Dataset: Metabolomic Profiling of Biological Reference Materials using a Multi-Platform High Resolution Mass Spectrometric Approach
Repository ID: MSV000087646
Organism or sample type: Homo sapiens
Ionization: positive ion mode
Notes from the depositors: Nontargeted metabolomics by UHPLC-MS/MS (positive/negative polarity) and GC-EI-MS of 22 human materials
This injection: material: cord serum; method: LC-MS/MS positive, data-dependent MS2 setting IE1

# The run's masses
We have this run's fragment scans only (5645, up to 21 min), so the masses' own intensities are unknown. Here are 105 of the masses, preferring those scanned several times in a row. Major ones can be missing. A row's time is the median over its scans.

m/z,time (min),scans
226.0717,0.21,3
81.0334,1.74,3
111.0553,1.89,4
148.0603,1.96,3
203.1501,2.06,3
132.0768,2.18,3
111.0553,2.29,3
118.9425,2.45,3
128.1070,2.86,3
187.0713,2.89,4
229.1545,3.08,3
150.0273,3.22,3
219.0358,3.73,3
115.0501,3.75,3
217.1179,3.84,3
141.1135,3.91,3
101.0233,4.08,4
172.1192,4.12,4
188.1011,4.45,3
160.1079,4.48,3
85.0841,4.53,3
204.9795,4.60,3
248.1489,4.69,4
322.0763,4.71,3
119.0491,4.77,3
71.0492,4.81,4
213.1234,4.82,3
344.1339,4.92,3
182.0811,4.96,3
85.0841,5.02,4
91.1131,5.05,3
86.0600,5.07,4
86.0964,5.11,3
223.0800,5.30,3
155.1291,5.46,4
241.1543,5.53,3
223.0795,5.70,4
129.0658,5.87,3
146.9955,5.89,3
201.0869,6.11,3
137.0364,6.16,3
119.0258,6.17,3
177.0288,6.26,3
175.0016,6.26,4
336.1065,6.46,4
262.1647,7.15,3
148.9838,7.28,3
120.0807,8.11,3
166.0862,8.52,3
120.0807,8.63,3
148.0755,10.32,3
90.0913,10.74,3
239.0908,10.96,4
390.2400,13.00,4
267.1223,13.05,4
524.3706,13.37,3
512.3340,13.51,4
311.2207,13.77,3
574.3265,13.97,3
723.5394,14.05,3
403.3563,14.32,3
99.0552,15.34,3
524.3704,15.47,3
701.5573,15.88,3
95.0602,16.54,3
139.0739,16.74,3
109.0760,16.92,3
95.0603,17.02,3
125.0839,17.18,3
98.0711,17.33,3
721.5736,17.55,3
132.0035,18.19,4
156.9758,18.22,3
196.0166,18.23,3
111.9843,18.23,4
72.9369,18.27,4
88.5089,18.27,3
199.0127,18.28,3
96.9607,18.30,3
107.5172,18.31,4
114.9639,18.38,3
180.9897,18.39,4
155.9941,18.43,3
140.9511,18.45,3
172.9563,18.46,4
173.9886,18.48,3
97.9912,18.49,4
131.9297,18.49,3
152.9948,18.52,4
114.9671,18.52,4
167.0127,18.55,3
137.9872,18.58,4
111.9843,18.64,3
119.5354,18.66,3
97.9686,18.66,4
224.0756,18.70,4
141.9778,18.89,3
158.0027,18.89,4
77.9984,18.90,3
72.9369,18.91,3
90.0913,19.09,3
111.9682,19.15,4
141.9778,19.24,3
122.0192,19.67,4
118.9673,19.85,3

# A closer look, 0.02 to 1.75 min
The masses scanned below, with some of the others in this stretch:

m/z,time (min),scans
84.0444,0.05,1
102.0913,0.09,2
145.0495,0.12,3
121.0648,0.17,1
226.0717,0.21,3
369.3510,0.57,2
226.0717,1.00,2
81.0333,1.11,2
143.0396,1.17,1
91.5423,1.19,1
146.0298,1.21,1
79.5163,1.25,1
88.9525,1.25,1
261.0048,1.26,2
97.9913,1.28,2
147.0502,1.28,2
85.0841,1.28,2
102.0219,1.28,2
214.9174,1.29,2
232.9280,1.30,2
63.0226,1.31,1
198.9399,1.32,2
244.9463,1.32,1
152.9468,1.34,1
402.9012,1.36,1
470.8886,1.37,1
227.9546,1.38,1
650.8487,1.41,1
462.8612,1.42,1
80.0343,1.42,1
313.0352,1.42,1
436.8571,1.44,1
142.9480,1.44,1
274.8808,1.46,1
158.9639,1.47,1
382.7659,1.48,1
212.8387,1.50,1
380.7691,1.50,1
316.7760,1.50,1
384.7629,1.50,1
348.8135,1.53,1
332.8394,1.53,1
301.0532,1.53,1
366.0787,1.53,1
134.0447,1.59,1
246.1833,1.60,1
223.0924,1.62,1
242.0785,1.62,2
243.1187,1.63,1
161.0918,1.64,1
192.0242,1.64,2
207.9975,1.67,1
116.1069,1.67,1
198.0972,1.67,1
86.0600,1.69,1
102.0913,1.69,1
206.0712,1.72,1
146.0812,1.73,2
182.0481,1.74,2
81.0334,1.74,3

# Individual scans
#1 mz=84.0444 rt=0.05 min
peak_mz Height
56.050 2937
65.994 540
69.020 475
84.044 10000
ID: Ion C4H6NO+, likely [M+H]+ of C4H5NO; structure open. Confidence 0.90.
Peak assignments:
- 84.044 C4H6NO+ precursor
- 56.050 C3H6N+ (loss of CO)
Chance of each structure for C4H5NO [M+H]+:
- 11% 2-(methylamino)cycloprop-2-en-1-one, CNc1cc1=O
- 6% allyl isocyanate, C=CCN=C=O
- 4% 3-ethenylaziridin-2-one, C=CC1NC1=O
- 79% other

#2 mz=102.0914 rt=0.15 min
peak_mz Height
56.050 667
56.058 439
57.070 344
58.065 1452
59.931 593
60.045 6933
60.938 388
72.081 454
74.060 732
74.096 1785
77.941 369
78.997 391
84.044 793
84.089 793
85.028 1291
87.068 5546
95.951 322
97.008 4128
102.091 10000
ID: The ion is C5H12NO+. Confidence 1.00.
Peak assignments:
- 102.091 C5H12NO+ precursor
- 74.096 C4H12N+ (loss of CO)
- 74.060 C3H8NO+ (loss of C2H4)
- 72.081 C4H10N+ (loss of CH2O)
- 60.045 C2H6NO+ (loss of C3H6)
- 58.065 C3H8N+ (loss of C2H4O)
- 57.070 C4H9+ (loss of CH3NO)
- 56.050 C3H6N+ (loss of C2H6O)

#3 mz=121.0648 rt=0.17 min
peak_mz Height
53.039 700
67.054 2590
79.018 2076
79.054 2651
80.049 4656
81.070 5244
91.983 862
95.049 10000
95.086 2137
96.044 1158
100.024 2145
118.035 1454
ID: The ion is C8H9O+. Confidence 1.00.
Peak assignments:
- 95.049 C6H7O+ (loss of C2H2)
- 79.054 C6H7+ (loss of C2H2O)
- 79.018 C5H3O+ (loss of C3H6)
- 67.054 C5H7+ (loss of C3H2O)
- 53.039 C4H5+ (loss of C4H4O)

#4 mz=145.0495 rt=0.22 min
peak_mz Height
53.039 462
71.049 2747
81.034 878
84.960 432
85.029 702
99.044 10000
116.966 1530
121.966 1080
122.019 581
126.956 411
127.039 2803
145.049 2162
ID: The ion is C6H9O4+. Confidence 1.00.
Peak assignments:
- 145.049 C6H9O4+ precursor
- 127.039 C6H7O3+ (loss of H2O)
- 99.044 C5H7O2+ (loss of CH2O2)
- 85.029 C4H5O2+ (loss of C2H4O2)
- 81.034 C5H5O+ (loss of CH2O2 + H2O)
- 71.049 C4H7O+ (loss of C2H2O3)
- 53.039 C4H5+ (loss of C2H4O4)

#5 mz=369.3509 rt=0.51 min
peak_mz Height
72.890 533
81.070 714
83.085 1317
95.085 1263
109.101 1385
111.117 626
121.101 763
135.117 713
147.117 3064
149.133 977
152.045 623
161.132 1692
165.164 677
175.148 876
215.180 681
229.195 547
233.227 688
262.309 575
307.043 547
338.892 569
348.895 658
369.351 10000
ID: The ion is C27H45+. Confidence 1.00. Likely class: Steroids and steroid derivatives.
Peak assignments:
- 369.351 C27H45+ precursor
- 233.227 C17H29+ (loss of C10H16)
- 229.195 C17H25+ (loss of C10H20)
- 215.180 C16H23+ (loss of C11H22)
- 175.148 C13H19+ (loss of C14H26)
- 165.164 C12H21+
- 161.132 C12H17+
- 149.133 C11H17+
- 147.117 C11H15+
- 135.117 C10H15+
- 121.101 C9H13+
- 111.117 C8H15+
- 109.101 C8H13+
- 95.085 C7H11+
- 83.085 C6H11+
- 81.070 C6H9+
Chance of each structure:
- 17% Cholesterol, CC(C)CCCC(C)C1CCC2C3CC=C4CC(O)CCC4(C)C3CCC12C as [M+H-H2O]+
- 6% CCCCCCC(C)C1CCC2C3CC=C4CC(O)CCC4(C)C3CCC12C as [M+H-H2O]+
- 6% CC(C)CCCC(C)C1CCC2C3CC(O)C4=CCCCC4(C)C3CCC12C as [M+H-H2O]+
- 6% 5-beta-cholestan-3-beta,6-beta-diol, CC(C)CCCC(C)C1CCC2C3CC(O)C4CC(O)CCC4(C)C3CCC12C as [M+H-2H2O]+
- 5% 5alpha-Hydroxycholesterol, CC(C)CCCC(C)C1CCC2C3CCC4(O)CC(O)CCC4(C)C3CCC12C as [M+H-2H2O]+
- 60% other

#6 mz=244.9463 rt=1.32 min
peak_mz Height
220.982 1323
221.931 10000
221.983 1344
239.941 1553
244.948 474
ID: Likely inorganic or metal-containing ion. Confidence 0.80.

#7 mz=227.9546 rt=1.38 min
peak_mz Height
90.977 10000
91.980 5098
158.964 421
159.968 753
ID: Likely inorganic or metal-containing ion. Confidence 0.80.

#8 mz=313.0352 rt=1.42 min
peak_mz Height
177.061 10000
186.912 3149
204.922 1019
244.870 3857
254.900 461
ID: Likely inorganic or metal-containing ion. Confidence 0.80.

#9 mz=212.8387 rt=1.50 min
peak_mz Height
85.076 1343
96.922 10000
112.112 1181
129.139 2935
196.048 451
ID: Unassigned.

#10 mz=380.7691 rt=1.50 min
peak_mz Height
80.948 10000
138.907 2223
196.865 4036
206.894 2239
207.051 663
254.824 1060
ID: Likely inorganic or metal-containing ion. Confidence 0.80.

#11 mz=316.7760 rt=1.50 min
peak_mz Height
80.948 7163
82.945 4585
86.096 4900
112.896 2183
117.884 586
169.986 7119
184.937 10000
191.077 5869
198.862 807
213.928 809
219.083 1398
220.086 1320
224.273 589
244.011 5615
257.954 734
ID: Likely inorganic or metal-containing ion. Confidence 0.65.

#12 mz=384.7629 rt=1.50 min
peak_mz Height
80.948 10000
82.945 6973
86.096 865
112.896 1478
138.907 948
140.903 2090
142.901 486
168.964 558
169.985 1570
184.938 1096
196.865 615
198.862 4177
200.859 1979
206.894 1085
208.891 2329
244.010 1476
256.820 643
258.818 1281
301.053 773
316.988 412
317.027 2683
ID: Likely inorganic or metal-containing ion. Confidence 0.80.

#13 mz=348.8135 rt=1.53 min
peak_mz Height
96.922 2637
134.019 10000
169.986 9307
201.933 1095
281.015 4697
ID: Likely inorganic or metal-containing ion. This scan alone may not settle the call. Confidence 0.78.

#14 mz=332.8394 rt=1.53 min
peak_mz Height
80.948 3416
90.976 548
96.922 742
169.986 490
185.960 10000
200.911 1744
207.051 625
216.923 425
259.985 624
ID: Likely inorganic or metal-containing ion. Confidence 0.65.

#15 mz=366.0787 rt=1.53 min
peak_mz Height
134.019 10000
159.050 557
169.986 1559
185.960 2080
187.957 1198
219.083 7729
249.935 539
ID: Ranked ion formulas (unconfirmed): C12H20N3O6S2+, score 0.09.

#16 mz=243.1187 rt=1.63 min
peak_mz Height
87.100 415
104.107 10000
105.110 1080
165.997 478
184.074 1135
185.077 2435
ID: Ranked ion formulas (unconfirmed): C7H19N2O7+, score 0.21.

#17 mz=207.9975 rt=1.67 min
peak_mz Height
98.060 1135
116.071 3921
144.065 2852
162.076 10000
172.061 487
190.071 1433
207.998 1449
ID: No confident match or formula.

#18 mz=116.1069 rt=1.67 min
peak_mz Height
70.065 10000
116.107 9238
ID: The ion is C6H14NO+. Confidence 1.00.
Peak assignments:
- 116.107 C6H14NO+ precursor
- 70.065 C4H8N+ (loss of C2H6O)

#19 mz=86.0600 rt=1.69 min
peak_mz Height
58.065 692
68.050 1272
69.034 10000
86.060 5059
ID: The ion is C4H8NO+. Confidence 1.00.
Peak assignments:
- 86.060 C4H8NO+ precursor
- 69.034 C4H5O+ (loss of NH3)
- 68.050 C4H6N+ (loss of H2O)
- 58.065 C3H8N+ (loss of CO)

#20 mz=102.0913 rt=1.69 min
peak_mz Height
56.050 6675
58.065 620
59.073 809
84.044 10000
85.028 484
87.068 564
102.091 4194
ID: The ion is C5H12NO+.

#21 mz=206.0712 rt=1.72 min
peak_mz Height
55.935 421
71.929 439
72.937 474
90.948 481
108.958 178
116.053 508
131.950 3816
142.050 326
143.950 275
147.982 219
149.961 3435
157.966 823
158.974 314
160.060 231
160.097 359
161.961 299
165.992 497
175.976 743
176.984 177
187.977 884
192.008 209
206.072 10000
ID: By mass alone: 160.097 C7H14NO3+.

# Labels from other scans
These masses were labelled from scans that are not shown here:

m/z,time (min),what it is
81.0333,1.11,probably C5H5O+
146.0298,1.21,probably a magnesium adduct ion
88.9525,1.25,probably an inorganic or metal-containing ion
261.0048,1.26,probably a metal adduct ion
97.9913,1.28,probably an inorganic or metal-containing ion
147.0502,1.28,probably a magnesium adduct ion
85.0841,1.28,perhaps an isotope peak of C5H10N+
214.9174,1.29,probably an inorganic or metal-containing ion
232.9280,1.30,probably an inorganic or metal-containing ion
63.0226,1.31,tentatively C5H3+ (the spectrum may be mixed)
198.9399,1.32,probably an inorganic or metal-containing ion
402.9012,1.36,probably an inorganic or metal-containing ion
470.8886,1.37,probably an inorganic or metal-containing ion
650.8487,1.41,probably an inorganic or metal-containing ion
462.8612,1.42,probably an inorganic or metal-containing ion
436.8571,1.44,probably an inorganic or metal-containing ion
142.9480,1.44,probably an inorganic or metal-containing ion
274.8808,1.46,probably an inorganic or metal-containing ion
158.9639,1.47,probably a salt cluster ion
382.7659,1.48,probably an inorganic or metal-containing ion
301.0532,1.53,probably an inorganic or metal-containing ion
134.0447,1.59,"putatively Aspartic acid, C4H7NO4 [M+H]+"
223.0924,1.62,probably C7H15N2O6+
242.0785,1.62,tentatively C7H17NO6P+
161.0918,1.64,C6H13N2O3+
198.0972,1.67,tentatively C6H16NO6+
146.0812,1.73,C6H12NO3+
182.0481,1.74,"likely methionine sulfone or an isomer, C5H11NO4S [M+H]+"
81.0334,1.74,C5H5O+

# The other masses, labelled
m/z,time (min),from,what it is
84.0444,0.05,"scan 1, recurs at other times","probably C4H5NO [M+H]+ (perhaps background, or a peak's tail)"
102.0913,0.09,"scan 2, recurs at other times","C5H12NO+ (perhaps background, or a peak's tail)"
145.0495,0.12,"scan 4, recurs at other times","C6H9O4+ (perhaps background, or a peak's tail)"
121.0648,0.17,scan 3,C8H9O+
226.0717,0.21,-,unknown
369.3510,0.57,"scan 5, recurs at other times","C27H45+ (perhaps background, or a peak's tail)"
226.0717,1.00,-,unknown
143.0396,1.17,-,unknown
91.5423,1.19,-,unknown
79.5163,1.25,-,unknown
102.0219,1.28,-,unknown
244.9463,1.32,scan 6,probably an inorganic or metal-containing ion
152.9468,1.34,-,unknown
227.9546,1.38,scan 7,probably an inorganic or metal-containing ion
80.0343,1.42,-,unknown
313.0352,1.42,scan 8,probably an inorganic or metal-containing ion
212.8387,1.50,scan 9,unknown
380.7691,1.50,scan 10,probably an inorganic or metal-containing ion
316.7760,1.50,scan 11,probably an inorganic or metal-containing ion
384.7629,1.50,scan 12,probably an inorganic or metal-containing ion
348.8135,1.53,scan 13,probably an inorganic or metal-containing ion
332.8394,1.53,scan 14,probably an inorganic or metal-containing ion
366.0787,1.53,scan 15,unknown
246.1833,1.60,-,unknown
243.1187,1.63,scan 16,unknown
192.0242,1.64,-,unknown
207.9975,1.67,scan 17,unknown
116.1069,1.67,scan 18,C6H14NO+
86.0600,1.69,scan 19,C4H8NO+
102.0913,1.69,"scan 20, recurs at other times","probably C5H12NO+ (perhaps background, or a peak's tail)"
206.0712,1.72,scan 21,unknown